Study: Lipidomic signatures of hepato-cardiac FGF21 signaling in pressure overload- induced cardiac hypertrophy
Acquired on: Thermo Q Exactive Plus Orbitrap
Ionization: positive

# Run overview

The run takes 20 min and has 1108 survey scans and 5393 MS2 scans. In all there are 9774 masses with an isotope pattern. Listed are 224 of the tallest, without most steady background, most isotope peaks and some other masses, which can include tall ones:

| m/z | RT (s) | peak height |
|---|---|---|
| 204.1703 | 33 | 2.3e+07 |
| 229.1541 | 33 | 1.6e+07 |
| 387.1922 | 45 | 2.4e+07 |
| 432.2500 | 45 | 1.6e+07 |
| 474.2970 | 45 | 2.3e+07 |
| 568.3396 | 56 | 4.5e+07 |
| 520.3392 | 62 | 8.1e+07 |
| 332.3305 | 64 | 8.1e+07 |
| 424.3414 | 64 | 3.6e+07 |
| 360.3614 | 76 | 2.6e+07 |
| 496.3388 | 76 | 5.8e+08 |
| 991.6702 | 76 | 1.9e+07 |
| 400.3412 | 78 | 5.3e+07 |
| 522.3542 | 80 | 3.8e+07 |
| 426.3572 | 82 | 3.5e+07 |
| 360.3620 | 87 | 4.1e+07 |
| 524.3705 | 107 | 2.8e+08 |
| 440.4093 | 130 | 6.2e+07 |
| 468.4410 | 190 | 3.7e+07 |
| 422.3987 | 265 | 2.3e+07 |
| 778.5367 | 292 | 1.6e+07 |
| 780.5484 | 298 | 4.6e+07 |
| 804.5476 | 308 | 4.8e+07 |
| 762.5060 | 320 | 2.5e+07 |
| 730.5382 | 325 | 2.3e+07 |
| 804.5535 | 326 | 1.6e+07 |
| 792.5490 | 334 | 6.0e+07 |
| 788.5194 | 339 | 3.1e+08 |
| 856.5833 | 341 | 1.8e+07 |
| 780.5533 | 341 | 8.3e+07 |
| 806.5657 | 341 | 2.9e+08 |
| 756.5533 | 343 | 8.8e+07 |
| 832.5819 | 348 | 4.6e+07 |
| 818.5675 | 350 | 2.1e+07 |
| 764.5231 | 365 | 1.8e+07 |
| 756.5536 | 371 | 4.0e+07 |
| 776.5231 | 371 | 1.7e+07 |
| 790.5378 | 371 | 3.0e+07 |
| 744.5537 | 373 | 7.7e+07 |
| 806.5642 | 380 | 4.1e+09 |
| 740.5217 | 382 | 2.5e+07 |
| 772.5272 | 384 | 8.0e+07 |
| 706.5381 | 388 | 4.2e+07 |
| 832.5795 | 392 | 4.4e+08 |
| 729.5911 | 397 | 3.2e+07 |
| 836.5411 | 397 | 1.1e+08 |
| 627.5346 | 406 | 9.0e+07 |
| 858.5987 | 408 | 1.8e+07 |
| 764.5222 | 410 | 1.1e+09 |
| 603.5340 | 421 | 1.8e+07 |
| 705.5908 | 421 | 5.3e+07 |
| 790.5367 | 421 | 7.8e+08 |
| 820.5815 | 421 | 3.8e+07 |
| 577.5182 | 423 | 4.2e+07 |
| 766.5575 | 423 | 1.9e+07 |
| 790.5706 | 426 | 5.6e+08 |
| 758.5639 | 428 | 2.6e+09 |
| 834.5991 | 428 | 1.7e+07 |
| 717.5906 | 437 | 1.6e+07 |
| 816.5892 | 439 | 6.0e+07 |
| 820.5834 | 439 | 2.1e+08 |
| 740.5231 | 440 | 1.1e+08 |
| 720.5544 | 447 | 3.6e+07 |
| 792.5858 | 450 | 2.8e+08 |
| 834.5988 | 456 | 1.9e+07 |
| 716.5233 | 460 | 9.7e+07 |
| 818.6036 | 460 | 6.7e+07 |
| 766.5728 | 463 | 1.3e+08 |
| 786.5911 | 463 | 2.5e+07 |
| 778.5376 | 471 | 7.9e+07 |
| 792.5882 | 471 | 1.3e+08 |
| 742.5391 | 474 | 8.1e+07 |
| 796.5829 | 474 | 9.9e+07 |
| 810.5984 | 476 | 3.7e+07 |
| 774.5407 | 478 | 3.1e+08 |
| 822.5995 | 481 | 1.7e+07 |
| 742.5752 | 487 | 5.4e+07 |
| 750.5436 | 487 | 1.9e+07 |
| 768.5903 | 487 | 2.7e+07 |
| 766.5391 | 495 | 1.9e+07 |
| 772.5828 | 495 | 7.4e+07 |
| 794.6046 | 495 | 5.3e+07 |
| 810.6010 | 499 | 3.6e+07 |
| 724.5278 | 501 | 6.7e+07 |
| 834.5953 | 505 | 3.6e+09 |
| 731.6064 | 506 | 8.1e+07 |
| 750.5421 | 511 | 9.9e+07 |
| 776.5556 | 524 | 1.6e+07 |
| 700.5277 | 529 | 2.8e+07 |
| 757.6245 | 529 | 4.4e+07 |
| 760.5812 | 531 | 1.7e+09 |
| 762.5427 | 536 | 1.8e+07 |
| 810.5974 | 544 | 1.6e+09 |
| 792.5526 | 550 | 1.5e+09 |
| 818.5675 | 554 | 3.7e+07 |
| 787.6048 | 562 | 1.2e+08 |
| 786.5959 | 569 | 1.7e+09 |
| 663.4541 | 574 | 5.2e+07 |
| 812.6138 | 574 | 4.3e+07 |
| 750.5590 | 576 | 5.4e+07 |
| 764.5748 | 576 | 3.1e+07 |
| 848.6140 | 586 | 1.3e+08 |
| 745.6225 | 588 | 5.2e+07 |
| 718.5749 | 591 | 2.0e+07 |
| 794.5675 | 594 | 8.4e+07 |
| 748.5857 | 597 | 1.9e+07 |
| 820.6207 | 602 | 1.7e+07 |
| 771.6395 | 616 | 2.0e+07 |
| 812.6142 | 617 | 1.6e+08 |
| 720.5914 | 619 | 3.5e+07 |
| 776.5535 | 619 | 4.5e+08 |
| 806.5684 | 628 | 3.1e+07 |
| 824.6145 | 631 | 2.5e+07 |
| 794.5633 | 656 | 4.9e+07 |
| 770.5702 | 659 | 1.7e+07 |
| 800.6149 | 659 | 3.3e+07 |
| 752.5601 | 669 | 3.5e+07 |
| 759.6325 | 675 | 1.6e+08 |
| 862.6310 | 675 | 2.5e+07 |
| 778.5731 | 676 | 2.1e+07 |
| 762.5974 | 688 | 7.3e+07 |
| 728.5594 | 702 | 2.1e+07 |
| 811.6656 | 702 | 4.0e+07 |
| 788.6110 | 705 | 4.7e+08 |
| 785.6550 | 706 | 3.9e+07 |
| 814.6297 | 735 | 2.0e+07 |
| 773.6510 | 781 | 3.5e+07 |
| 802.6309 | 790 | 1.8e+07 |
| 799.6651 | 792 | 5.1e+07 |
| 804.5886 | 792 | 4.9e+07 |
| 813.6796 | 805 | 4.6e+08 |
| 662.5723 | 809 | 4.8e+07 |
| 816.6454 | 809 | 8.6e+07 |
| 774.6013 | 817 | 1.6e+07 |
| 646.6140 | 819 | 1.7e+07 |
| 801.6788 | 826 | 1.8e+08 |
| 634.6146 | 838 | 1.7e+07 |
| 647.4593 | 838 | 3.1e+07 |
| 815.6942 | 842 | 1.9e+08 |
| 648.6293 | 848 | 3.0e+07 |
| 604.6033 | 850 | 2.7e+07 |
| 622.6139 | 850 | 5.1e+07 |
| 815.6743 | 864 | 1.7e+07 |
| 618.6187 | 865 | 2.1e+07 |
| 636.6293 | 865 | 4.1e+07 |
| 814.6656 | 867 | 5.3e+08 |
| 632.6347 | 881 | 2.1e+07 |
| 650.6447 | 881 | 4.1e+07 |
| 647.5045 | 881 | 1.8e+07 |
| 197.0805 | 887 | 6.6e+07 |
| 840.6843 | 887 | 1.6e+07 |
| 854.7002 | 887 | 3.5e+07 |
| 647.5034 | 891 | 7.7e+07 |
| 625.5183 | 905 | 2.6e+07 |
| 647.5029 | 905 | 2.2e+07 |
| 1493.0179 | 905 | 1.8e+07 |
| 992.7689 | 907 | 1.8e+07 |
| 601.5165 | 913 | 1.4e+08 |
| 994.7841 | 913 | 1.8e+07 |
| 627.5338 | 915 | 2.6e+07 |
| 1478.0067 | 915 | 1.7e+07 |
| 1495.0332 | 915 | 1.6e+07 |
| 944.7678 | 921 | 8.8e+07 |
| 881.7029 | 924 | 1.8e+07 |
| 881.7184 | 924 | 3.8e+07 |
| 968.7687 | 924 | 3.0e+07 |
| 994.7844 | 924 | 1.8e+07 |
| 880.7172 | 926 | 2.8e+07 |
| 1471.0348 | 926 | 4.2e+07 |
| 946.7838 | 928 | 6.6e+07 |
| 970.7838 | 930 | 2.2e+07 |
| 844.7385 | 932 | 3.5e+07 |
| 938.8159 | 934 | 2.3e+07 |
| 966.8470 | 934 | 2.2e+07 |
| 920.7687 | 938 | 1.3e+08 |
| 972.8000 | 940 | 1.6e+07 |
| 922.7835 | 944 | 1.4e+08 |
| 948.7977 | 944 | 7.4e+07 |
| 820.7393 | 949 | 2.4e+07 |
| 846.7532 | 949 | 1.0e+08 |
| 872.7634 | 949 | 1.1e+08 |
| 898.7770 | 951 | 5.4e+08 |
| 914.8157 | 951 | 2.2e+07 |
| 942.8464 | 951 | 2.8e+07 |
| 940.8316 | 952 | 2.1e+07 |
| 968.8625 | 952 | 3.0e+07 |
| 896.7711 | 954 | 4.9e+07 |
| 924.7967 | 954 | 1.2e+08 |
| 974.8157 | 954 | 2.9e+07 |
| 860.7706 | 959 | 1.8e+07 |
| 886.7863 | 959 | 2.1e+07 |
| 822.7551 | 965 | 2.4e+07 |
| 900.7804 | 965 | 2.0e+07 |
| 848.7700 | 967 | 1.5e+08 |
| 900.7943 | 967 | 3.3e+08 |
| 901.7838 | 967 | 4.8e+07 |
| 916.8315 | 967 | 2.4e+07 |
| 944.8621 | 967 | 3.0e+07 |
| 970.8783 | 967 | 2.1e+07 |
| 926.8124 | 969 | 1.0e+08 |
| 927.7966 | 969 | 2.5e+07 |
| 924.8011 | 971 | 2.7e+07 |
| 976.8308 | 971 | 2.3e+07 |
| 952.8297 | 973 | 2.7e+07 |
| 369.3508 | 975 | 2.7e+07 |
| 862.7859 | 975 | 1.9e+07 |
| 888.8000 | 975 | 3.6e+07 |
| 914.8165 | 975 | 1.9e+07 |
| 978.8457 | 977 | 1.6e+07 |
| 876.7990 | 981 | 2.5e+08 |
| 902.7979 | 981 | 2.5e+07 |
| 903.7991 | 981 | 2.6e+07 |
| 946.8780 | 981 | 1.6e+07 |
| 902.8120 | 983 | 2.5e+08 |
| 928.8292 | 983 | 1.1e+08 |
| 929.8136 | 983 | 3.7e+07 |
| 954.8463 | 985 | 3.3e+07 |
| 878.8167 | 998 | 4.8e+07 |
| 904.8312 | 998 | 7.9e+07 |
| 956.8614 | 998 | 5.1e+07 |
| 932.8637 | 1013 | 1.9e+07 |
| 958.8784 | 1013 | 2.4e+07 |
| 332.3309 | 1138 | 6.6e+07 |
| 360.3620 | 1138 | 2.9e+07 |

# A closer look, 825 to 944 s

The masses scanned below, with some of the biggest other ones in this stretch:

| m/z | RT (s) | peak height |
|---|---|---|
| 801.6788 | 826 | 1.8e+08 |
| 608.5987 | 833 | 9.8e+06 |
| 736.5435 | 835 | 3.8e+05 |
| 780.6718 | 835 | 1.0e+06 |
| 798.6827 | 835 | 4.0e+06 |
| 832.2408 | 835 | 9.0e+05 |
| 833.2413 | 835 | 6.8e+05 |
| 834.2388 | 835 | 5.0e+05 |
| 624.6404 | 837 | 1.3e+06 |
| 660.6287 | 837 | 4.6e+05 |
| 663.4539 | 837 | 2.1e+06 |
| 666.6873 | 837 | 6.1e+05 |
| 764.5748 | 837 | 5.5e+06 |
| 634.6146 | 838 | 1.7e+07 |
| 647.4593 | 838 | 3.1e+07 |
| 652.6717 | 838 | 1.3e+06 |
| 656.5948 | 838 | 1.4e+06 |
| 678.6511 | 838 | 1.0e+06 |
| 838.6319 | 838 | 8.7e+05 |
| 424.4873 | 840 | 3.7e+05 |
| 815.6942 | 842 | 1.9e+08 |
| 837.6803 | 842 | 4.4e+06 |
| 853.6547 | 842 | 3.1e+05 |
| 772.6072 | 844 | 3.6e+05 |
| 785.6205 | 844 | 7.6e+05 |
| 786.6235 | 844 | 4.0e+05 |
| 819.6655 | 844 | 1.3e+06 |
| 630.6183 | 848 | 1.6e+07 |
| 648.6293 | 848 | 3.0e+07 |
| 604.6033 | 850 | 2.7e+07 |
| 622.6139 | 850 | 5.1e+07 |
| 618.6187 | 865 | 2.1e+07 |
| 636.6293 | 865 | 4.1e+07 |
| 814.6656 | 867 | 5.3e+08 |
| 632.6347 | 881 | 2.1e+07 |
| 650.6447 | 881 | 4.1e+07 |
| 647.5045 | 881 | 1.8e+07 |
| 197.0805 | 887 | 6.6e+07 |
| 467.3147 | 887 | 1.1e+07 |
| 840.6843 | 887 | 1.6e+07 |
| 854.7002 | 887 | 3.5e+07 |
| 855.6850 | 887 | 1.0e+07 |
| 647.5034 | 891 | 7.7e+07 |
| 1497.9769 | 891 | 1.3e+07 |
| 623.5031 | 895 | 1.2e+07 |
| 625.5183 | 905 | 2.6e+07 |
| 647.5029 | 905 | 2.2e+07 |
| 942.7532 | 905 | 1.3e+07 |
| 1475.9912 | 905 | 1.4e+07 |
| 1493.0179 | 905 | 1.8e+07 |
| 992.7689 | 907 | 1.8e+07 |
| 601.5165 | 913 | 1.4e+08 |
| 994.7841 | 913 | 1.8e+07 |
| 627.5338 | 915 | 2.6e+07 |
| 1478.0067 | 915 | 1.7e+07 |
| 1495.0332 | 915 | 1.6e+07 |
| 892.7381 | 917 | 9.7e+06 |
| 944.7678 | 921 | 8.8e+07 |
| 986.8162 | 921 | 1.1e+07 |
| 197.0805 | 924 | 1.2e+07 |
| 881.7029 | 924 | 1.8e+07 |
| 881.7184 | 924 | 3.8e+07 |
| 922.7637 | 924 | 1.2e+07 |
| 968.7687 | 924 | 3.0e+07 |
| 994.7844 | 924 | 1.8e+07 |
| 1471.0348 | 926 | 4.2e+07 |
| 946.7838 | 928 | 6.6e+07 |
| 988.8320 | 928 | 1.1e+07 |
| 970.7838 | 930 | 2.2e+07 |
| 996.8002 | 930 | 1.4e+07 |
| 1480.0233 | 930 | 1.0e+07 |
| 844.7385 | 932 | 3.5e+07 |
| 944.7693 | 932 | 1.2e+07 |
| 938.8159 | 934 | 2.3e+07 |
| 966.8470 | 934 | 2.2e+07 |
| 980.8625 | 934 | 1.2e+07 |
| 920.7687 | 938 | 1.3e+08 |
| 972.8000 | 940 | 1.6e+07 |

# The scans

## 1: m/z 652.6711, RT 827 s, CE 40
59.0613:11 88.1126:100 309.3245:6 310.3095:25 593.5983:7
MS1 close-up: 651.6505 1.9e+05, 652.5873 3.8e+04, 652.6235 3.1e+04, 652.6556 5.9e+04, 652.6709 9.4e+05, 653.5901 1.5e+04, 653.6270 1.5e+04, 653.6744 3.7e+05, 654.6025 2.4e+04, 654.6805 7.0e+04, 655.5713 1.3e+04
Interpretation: By mass alone: 88.1126 C5H14N+, 59.0613 C2H7N2+. Candidate ion formulas, none certain: C46H86N+, score 0.16; C41H86N3O2+, score 0.10.

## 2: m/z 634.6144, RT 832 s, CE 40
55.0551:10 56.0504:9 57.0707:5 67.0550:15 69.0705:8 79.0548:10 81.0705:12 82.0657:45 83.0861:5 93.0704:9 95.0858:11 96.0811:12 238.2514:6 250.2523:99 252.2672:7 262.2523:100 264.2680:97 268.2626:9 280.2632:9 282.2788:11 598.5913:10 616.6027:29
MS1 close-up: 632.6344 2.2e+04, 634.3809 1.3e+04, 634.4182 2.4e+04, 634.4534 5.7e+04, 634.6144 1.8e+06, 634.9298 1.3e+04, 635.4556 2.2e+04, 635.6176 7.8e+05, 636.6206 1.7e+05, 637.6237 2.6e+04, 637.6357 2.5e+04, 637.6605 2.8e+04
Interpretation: Level 3: Cer 41:2;O2 | C41H79NO3 | [M+H]+.
Peak formulas, by exact mass:
55.0551: C4H7+
56.0504: C3H6N+
57.0707: C4H9+
67.0550: C5H7+
69.0705: C5H9+
79.0548: C6H7+
81.0705: C6H9+
82.0657: C5H8N+
83.0861: C6H11+
93.0704: C7H9+
95.0858: C7H11+
96.0811: C6H10N+
250.2523: C17H32N+
262.2523: C18H32N+
264.2680: C18H34N+
268.2626: C17H34NO+
280.2632: C18H34NO+
282.2788: C18H36NO+
598.5913: C41H76NO+
616.6027: C41H78NO2+

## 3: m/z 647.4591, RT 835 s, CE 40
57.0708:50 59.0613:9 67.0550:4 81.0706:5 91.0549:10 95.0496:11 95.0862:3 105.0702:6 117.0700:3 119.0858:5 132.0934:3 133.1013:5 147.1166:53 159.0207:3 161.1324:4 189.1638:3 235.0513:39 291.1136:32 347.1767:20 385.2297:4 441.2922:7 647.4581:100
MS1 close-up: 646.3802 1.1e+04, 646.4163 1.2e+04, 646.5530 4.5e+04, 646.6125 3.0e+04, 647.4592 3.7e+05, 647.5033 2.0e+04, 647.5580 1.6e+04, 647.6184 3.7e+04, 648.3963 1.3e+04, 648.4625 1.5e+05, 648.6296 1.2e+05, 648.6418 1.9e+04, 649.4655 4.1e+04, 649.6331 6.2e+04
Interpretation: [M+H]+ of C42H63O3P; best candidate, uncertain: Irgafos 168, CC(C)(C)c1ccc(OP(Oc2ccc(C(C)(C)C)cc2C(C)(C)C)Oc2ccc(C(C)(C)C)cc2C(C)(C)C)c(C(C)(C)C)c1. Estimated probability 0.52.
Ranked candidates for C42H63O3P [M+H]+:
Irgafos 168, CC(C)(C)c1ccc(OP(Oc2ccc(C(C)(C)C)cc2C(C)(C)C)Oc2ccc(C(C)(C)C)cc2C(C)(C)C)c(C(C)(C)C)c1 0.52
something else 0.48
Peak formulas, by exact mass:
57.0708: C4H9+
67.0550: C5H7+
81.0706: C6H9+
91.0549: C7H7+
95.0862: C7H11+
105.0702: C8H9+
117.0700: C9H9+
119.0858: C9H11+
133.1013: C10H13+
147.1166: C11H15+
159.0207: C6H8O3P+
161.1324: C12H17+
189.1638: C14H21+
235.0513: C12H12O3P+
291.1136: C16H20O3P+
347.1767: C20H28O3P+
647.4581: precursor

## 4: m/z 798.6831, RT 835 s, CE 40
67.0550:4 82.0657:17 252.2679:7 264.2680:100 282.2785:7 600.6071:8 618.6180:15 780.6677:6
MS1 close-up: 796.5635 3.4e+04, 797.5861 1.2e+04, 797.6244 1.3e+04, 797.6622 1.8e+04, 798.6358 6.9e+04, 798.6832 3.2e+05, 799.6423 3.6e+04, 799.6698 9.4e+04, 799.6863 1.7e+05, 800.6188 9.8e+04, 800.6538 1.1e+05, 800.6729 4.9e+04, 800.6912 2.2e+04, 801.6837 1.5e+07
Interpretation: Lipid: HexCer 18:1;O2/23:0 (C47H91NO8, [M+H]+).
Peak formulas, by exact mass:
67.0550: C5H7+
82.0657: C5H8N+
252.2679: C17H34N+
264.2680: C18H34N+
282.2785: C18H36NO+
600.6071: C41H78NO+
618.6180: C41H80NO2+

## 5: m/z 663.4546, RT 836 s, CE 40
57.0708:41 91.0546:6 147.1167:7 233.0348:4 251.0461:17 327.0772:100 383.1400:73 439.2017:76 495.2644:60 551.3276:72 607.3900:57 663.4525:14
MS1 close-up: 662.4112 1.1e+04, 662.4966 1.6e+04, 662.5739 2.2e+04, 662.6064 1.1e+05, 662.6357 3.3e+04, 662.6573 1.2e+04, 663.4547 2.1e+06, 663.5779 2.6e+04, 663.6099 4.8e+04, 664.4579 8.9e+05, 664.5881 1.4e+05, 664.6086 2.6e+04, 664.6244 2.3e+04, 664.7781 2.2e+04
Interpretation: By mass alone: 147.1167 C11H15+, 91.0546 C7H7+, 57.0708 C4H9+.

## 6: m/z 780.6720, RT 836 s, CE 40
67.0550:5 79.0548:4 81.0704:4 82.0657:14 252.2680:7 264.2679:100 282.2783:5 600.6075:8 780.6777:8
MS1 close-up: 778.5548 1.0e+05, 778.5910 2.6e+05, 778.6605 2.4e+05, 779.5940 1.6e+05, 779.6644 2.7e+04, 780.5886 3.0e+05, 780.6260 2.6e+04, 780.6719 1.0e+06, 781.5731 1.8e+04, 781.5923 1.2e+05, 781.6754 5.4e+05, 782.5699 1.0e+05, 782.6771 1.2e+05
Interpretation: Elutes with scan 4, and together they fit one molecule, C47H91NO8, as [M+H]+ there and [M+H-H2O]+ here. A weak lead: HexCer 41:1;O2, C47H91NO8, [M+H-H2O]+. Estimated probability 0.68.
Peak formulas, by exact mass:
67.0550: C5H7+
79.0548: C6H7+
81.0704: C6H9+
82.0657: C5H8N+
252.2680: C17H34N+
264.2679: C18H34N+
282.2783: C18H36NO+
600.6075: C41H78NO+
780.6777: precursor

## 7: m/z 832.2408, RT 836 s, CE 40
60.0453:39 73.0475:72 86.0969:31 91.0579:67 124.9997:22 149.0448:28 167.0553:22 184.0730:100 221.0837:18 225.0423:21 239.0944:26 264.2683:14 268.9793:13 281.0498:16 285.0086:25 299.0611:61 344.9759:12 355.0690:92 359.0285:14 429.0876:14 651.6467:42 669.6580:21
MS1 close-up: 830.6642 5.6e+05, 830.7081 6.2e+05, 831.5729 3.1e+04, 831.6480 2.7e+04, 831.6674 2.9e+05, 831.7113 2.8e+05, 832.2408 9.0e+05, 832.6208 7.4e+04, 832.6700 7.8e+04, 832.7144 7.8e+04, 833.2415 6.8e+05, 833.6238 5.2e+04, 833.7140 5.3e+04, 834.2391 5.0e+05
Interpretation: By mass alone: 86.0969 C5H12N+, 60.0453 C2H6NO+.

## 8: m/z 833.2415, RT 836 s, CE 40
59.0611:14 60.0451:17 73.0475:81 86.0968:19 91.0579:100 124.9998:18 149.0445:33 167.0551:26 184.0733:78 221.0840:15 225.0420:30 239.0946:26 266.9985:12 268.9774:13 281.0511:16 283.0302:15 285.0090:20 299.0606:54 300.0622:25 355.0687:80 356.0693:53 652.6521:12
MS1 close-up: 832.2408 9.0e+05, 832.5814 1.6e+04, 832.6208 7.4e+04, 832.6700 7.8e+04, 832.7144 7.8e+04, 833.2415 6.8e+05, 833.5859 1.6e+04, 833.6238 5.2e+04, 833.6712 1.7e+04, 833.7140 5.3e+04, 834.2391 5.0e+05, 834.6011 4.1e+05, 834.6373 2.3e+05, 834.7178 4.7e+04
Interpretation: By mass alone: 86.0968 C5H12N+, 60.0451 C2H6NO+, 59.0611 C2H7N2+.

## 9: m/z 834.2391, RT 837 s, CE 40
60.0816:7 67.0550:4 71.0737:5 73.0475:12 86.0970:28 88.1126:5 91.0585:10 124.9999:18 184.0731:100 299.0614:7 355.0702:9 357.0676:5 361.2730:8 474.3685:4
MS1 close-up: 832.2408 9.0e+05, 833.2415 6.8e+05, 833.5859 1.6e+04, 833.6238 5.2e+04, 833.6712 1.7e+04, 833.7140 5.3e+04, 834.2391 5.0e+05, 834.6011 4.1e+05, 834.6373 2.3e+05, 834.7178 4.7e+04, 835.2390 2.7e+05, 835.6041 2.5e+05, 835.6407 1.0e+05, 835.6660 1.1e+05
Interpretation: By mass alone: 86.0970 C5H12N+, 60.0816 C3H10N+. The spectrum may be mixed.

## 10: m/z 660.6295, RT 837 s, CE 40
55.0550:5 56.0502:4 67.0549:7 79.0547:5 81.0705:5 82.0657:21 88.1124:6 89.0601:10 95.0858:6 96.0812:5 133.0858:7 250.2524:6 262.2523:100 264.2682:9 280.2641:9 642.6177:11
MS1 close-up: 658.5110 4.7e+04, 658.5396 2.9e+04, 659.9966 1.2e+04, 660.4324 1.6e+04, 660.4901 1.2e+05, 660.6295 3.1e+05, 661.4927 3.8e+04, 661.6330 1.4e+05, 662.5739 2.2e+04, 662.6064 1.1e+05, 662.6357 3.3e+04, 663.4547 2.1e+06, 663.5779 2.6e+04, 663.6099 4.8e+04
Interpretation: Best ion formula, uncertain: C43H82NO3+. Estimated probability 0.61.
Peak formulas, by exact mass:
55.0550: C4H7+
56.0502: C3H6N+
67.0549: C5H7+
79.0547: C6H7+
81.0705: C6H9+
82.0657: C5H8N+
88.1124: C5H14N+
95.0858: C7H11+
96.0812: C6H10N+
250.2524: C17H32N+
262.2523: C18H32N+
264.2682: C18H34N+
280.2641: C18H34NO+
642.6177: C43H80NO2+

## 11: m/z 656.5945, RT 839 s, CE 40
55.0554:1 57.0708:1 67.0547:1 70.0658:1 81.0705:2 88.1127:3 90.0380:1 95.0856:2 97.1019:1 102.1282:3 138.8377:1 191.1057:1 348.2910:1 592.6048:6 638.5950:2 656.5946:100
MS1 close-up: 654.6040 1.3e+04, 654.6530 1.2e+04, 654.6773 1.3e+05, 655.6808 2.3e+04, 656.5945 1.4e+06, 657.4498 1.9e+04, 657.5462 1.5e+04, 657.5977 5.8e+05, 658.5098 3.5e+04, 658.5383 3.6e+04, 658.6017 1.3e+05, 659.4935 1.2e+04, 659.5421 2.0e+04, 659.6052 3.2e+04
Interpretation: Appears at about the same time as scan 2, and the two masses fit one molecule, C41H79NO3, as [M+H]+ there and [M+Na]+ here. Likely the lipid Cer 41:2;O2 (C41H79NO3, [M+Na]+). This ion alone may not settle the call. Estimated probability 0.89.
Peak formulas, by exact mass:
55.0554: C4H7+
57.0708: C4H9+
67.0547: C5H7+
70.0658: C4H8N+
81.0705: C6H9+
88.1127: C5H14N+
95.0856: C7H11+
97.1019: C7H13+
102.1282: C6H16N+
191.1057: C10H16NaO2+
348.2910: C22H38NO2+
592.6048: C39H78NO2+
656.5946: precursor

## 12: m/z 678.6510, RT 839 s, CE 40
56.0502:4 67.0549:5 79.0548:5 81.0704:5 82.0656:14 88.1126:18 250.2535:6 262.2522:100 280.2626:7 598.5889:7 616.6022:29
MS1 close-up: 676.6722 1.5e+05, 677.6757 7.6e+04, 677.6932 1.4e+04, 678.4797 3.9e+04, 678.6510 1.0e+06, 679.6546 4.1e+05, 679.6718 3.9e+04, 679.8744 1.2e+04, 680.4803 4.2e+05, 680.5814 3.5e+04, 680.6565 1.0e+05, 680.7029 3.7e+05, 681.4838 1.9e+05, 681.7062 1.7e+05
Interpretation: By mass alone: 88.1126 C5H14N+, 82.0656 C5H8N+, 81.0704 C6H9+.

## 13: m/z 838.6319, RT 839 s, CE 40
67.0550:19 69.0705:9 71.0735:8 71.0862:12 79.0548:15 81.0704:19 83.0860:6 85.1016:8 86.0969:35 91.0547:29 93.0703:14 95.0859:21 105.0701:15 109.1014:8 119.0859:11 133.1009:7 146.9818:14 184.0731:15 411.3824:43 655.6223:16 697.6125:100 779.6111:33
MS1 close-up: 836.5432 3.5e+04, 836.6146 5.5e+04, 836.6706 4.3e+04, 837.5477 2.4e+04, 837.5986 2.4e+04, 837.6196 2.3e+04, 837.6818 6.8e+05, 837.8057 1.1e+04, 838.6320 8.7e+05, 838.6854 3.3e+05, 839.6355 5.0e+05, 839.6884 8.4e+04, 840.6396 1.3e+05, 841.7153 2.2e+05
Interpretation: Ion formula C48H89NO8P+; adduct and structure open. Estimated probability 0.91.
Peak formulas, by exact mass:
67.0550: C5H7+
69.0705: C5H9+
71.0862: C5H11+
79.0548: C6H7+
81.0704: C6H9+
83.0860: C6H11+
85.1016: C6H13+
86.0969: C5H12N+
91.0547: C7H7+
93.0703: C7H9+
95.0859: C7H11+
105.0701: C8H9+
109.1014: C8H13+
119.0859: C9H11+
133.1009: C10H13+
411.3824: C26H51O3+
655.6223: C41H83O5+
697.6125: C46H81O4+

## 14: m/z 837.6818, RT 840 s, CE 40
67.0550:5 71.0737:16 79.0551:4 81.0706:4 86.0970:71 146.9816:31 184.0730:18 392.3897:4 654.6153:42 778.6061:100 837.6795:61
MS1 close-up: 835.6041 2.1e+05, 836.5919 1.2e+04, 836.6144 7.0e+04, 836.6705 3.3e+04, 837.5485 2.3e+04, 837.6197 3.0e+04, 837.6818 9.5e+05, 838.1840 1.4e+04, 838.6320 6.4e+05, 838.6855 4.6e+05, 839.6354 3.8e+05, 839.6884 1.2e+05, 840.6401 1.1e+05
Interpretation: Ion C47H95N2NaO6P+, likely [M+Na]+ of C47H95N2O6P; structure open. Estimated probability 0.84.
Peak formulas, by exact mass:
67.0550: C5H7+
79.0551: C6H7+
81.0706: C6H9+
86.0970: C5H12N+
778.6061: C44H86NNaO6P+
837.6795: precursor

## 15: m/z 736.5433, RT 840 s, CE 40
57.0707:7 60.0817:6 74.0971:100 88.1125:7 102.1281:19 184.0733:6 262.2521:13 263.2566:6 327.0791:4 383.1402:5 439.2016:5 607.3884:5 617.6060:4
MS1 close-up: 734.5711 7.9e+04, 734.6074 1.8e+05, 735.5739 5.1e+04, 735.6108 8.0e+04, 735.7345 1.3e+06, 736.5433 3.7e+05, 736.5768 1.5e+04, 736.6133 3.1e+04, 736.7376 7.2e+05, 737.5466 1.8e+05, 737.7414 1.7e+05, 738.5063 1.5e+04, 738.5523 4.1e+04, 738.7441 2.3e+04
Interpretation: By mass alone: 102.1281 C6H16N+, 88.1125 C5H14N+, 74.0971 C4H12N+, 60.0817 C3H10N+, 57.0707 C4H9+. The spectrum may be mixed.

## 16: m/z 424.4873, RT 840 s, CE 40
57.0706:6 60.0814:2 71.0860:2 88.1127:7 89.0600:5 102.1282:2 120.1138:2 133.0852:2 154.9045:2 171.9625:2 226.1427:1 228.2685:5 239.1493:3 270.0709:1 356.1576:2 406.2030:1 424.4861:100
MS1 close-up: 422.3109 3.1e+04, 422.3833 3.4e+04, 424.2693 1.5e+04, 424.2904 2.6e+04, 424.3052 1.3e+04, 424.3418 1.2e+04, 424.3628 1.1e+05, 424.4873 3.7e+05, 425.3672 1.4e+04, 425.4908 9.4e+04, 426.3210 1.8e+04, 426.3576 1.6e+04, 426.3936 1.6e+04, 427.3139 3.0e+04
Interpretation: Ion formula C29H62N+; adduct and structure open. This scan alone may not settle the call. Estimated probability 0.97.
Ranked candidates:
N-methyl-N-tetradecyltetradecan-1-amine, CCCCCCCCCCCCCCN(C)CCCCCCCCCCCCCC as [M+H]+ 0.09
butyl-didodecyl-methylazanium, CCCCCCCCCCCC[N+](C)(CCCC)CCCCCCCCCCCC as [M]+ 0.06
CCCCCCCCCCCCCC[N+](C)(CCCC)CCCCCCCCCC as [M]+ (in silico) 0.04
dimethyl-tetradecyl-tridecylazanium, CCCCCCCCCCCCCC[N+](C)(C)CCCCCCCCCCCCC as [M]+ 0.04
something else 0.77
Peak formulas, by exact mass:
57.0706: C4H9+
60.0814: C3H10N+
71.0860: C5H11+
88.1127: C5H14N+
102.1282: C6H16N+
228.2685: C15H34N+
424.4861: precursor

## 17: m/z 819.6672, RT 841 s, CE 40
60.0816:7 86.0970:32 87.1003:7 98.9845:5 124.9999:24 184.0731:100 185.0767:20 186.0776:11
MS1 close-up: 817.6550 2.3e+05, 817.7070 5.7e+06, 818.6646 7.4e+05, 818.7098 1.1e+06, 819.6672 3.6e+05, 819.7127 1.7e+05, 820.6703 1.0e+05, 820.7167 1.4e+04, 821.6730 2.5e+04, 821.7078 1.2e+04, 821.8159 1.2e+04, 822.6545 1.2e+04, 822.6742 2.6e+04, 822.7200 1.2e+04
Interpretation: By mass alone: 86.0970 C5H12N+, 60.0816 C3H10N+.

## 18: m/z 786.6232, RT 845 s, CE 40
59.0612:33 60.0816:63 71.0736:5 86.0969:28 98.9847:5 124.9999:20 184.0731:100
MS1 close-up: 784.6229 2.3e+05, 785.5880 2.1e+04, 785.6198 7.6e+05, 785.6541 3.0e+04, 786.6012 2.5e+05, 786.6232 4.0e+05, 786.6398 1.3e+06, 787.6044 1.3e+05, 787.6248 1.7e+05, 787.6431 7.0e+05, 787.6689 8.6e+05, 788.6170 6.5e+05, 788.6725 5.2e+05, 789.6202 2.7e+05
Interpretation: By mass alone: 86.0969 C5H12N+, 60.0816 C3H10N+, 59.0612 C2H7N2+. The spectrum may be mixed.

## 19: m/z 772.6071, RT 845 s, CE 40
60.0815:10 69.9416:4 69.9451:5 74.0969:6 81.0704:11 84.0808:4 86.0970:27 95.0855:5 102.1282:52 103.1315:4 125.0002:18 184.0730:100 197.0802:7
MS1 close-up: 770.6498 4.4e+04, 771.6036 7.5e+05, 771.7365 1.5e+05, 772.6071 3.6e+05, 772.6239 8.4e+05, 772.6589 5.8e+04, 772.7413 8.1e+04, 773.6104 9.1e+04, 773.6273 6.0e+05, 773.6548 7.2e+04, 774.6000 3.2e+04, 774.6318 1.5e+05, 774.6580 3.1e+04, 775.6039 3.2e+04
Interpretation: By mass alone: 102.1282 C6H16N+, 95.0855 C7H11+, 86.0970 C5H12N+, 81.0704 C6H9+, 74.0969 C4H12N+, 60.0815 C3H10N+. The spectrum may be mixed.

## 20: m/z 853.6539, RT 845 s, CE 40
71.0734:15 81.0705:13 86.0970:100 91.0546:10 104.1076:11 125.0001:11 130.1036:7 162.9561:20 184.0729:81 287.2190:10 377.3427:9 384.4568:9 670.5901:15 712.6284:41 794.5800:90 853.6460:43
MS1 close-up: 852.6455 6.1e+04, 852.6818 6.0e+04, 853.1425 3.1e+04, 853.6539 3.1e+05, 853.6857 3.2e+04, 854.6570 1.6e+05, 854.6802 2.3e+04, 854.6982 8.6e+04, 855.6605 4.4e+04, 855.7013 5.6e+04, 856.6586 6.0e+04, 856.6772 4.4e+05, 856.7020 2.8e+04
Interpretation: Elutes with scan 14, and the two masses fit one molecule, C47H95N2O6P, as [M+Na]+ there and [M+K]+ here. Without that clue: Best ion formula, uncertain: C49H91NO8P+. The selected precursor is its M+1 isotope peak. Estimated probability 0.86.

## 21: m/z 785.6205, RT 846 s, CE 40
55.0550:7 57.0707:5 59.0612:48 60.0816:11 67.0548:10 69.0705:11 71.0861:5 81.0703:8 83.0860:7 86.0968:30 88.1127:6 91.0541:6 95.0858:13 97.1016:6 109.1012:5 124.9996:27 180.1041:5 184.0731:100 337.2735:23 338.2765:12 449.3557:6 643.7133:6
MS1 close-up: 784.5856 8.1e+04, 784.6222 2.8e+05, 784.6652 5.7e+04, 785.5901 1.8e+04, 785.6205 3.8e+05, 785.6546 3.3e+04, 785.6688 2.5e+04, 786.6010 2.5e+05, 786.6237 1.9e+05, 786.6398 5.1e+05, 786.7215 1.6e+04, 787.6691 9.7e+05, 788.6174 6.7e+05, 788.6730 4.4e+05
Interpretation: A weak lead: PE O-40:3, C45H86NO7P, [M+H]+. The selected precursor is its M+1 isotope peak. Estimated probability 0.66.

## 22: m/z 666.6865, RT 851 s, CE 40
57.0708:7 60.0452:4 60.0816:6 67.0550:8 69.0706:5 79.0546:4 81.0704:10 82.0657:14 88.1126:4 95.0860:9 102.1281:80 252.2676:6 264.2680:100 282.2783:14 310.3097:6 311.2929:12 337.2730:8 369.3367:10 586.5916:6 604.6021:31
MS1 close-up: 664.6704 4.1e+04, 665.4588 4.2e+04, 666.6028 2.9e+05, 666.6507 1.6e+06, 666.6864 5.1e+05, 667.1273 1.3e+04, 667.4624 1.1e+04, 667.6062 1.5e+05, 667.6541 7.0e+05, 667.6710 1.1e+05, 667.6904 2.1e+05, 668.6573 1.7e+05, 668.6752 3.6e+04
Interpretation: By mass alone: 102.1281 C6H16N+, 95.0860 C7H11+, 82.0657 C5H8N+, 81.0704 C6H9+, 67.0550 C5H7+, 60.0816 C3H10N+, 57.0708 C4H9+. The spectrum may be mixed.

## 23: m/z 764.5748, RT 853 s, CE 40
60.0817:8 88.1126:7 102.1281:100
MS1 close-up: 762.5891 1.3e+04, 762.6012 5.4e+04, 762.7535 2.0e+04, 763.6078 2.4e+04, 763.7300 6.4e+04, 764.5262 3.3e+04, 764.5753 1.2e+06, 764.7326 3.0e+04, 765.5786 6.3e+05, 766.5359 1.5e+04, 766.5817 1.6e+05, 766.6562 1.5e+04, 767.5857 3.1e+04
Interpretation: By mass alone: 102.1281 C6H16N+, 88.1126 C5H14N+, 60.0817 C3H10N+.

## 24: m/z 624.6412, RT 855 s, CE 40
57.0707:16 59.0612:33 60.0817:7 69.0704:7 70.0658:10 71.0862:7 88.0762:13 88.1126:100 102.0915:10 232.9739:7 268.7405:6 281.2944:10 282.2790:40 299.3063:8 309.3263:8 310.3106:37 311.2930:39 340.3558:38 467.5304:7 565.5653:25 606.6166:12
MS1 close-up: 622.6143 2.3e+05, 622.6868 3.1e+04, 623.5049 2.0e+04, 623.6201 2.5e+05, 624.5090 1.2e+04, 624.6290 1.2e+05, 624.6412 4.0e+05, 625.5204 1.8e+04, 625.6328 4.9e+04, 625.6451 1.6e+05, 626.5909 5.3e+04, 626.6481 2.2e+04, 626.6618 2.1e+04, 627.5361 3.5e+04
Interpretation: By mass alone: 88.1126 C5H14N+, 88.0762 C4H10NO+, 71.0862 C5H11+, 70.0658 C4H8N+, 69.0704 C5H9+, 60.0817 C3H10N+, 59.0612 C2H7N2+, 57.0707 C4H9+.

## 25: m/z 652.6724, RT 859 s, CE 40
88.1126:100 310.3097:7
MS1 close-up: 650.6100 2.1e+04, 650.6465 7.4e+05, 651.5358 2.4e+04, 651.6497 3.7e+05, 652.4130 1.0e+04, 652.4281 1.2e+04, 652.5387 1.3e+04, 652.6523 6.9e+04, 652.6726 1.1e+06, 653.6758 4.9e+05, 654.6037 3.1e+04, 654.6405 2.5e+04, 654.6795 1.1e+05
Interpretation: By mass alone: 88.1126 C5H14N+. Candidate ion formulas, none certain: C46H86N+, score 0.53.

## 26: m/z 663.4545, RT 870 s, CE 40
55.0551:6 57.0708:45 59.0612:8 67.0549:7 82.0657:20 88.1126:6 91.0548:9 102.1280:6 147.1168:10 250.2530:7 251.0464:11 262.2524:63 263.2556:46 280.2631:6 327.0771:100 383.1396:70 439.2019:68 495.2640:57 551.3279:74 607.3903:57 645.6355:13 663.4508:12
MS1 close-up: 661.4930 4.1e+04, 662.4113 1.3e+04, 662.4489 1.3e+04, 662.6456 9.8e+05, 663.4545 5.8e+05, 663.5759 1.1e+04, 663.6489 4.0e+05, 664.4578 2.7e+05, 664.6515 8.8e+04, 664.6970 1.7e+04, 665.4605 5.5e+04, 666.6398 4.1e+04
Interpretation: By mass alone: 147.1168 C11H15+, 102.1280 C6H16N+, 91.0548 C7H7+, 88.1126 C5H14N+, 82.0657 C5H8N+, 67.0549 C5H7+, 59.0612 C2H7N2+, 57.0708 C4H9+, 55.0551 C4H7+.

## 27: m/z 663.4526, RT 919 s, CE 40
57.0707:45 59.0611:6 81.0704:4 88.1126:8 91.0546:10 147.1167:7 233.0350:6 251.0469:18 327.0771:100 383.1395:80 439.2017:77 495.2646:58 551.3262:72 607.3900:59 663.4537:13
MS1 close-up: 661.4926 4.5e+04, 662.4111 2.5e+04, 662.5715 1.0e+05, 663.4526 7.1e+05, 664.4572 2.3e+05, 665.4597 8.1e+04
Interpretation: Mass differences fit C4H8 to 607.3900. By mass alone: 147.1167 C11H15+, 91.0546 C7H7+, 88.1126 C5H14N+, 59.0611 C2H7N2+, 57.0707 C4H9+.

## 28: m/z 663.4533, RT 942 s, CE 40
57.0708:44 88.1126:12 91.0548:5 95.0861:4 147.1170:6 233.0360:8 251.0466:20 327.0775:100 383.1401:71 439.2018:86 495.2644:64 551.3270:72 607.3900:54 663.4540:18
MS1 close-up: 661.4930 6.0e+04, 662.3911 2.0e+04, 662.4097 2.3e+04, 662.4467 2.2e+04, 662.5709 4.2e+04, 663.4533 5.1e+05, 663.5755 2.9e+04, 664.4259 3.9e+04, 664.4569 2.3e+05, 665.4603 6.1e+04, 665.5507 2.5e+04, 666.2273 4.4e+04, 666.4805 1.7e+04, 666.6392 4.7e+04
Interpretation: By mass alone: 147.1170 C11H15+, 91.0548 C7H7+, 88.1126 C5H14N+, 57.0708 C4H9+.

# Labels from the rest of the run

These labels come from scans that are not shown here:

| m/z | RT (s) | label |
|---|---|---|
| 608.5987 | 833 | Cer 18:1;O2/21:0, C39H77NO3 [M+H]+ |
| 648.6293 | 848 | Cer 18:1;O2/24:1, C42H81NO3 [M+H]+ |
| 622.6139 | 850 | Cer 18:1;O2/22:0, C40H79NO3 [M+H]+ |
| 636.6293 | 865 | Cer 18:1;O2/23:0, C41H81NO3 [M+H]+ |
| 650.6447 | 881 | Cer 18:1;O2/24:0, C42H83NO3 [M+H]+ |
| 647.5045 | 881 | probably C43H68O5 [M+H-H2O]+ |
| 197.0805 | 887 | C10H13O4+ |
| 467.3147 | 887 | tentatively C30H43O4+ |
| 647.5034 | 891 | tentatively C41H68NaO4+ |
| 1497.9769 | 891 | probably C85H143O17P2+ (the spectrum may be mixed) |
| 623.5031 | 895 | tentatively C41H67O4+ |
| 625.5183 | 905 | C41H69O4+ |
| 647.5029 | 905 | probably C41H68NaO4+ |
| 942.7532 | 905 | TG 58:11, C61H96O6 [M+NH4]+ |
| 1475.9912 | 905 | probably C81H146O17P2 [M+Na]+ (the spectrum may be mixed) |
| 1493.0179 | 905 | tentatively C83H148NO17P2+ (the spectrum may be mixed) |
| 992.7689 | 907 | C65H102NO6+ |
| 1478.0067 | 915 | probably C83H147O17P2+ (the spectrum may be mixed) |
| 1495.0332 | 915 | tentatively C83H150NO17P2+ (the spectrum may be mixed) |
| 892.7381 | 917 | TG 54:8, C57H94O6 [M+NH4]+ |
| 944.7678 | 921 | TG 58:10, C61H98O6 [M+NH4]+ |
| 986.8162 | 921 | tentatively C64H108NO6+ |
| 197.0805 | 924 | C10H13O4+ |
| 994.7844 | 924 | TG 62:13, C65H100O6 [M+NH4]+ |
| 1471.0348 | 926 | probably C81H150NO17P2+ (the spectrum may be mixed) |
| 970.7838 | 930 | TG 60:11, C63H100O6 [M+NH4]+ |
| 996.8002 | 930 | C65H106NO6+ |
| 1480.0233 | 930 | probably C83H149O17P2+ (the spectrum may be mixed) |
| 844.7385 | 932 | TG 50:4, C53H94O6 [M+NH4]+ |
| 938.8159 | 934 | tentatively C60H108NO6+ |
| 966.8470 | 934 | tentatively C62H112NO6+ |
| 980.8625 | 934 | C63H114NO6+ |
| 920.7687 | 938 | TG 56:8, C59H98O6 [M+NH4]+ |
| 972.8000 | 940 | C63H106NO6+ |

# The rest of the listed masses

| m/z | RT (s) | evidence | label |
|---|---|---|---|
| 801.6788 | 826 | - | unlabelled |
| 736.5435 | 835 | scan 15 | unlabelled |
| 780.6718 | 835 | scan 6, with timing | probably [M+H-H2O]+ of the molecule that gives 798.6827 (HexCer 18:1;O2/23:0) |
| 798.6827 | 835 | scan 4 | HexCer 18:1;O2/23:0, C47H91NO8 [M+H]+ |
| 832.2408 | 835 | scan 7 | unlabelled |
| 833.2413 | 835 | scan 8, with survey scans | probably an isotope peak of 832.2408 |
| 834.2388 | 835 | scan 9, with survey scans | probably an isotope peak of 832.2408 |
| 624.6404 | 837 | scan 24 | unlabelled |
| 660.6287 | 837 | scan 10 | tentatively C43H82NO3+ |
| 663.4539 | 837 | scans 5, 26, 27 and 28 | unlabelled |
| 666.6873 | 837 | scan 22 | unlabelled |
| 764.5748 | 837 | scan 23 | unlabelled |
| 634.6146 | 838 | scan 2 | Cer 41:2;O2, C41H79NO3 [M+H]+ |
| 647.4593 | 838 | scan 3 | tentatively Irgafos 168, C42H63O3P [M+H]+, usually a lab contaminant |
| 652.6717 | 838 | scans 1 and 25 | unlabelled |
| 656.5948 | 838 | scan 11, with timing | probably [M+Na]+ of the molecule that gives 634.6146 (Cer 41:2;O2) |
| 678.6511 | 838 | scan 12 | unlabelled |
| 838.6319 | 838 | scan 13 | C48H89NO8P+ |
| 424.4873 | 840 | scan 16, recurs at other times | probably C29H62N+ (perhaps background, or a peak's tail) |
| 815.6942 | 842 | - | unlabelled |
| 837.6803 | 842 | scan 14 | probably C47H95N2O6P [M+Na]+ |
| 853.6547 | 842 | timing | probably [M+K]+ of the molecule that gives 837.6803 (C47H95N2O6P) |
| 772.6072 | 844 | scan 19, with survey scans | probably an isotope peak of 771.6036 |
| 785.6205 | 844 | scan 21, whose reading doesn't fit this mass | unlabelled |
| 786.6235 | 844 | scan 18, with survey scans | probably an isotope peak of 785.6205 |
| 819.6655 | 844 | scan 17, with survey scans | probably an isotope peak of 818.6626 |
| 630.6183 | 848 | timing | probably [M+H-H2O]+ of the molecule that gives 648.6293 (Cer 18:1;O2/24:1) |
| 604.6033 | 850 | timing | probably [M+H-H2O]+ of the molecule that gives 622.6139 (Cer 18:1;O2/22:0) |
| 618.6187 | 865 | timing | probably [M+H-H2O]+ of the molecule that gives 636.6293 (Cer 18:1;O2/23:0) |
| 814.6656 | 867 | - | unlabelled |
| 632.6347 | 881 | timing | probably [M+H-H2O]+ of the molecule that gives 650.6447 (Cer 18:1;O2/24:0) |
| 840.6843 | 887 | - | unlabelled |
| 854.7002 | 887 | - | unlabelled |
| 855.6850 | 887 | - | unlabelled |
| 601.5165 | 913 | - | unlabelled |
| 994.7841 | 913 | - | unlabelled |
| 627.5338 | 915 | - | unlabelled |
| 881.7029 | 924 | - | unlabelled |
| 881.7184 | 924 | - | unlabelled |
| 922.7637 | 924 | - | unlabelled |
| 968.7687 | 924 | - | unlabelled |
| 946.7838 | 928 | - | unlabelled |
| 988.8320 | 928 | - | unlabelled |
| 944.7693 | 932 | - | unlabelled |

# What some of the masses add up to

- At 835 s, 2 masses probably come from one molecule, HexCer 18:1;O2/23:0 (C47H91NO8): 798.6827 [M+H]+ and 780.6718 [M+H-H2O]+.
- At 838 s, 2 masses probably come from one molecule, Cer 41:2;O2 (C41H79NO3): 634.6146 [M+H]+ and 656.5948 [M+Na]+.
- At 842 s, 2 masses probably come from one molecule, C47H95N2O6P: 837.6803 [M+Na]+ and 853.6547 [M+K]+.
- At 848 s, 2 masses probably come from one molecule, Cer 18:1;O2/24:1 (C42H81NO3): 648.6293 [M+H]+ and 630.6183 [M+H-H2O]+.
- At 850 s, 2 masses probably come from one molecule, Cer 18:1;O2/22:0 (C40H79NO3): 622.6139 [M+H]+ and 604.6033 [M+H-H2O]+.
- At 865 s, 2 masses probably come from one molecule, Cer 18:1;O2/23:0 (C41H81NO3): 636.6293 [M+H]+ and 618.6187 [M+H-H2O]+.
- At 881 s, 2 masses probably come from one molecule, Cer 18:1;O2/24:0 (C42H83NO3): 650.6447 [M+H]+ and 632.6347 [M+H-H2O]+.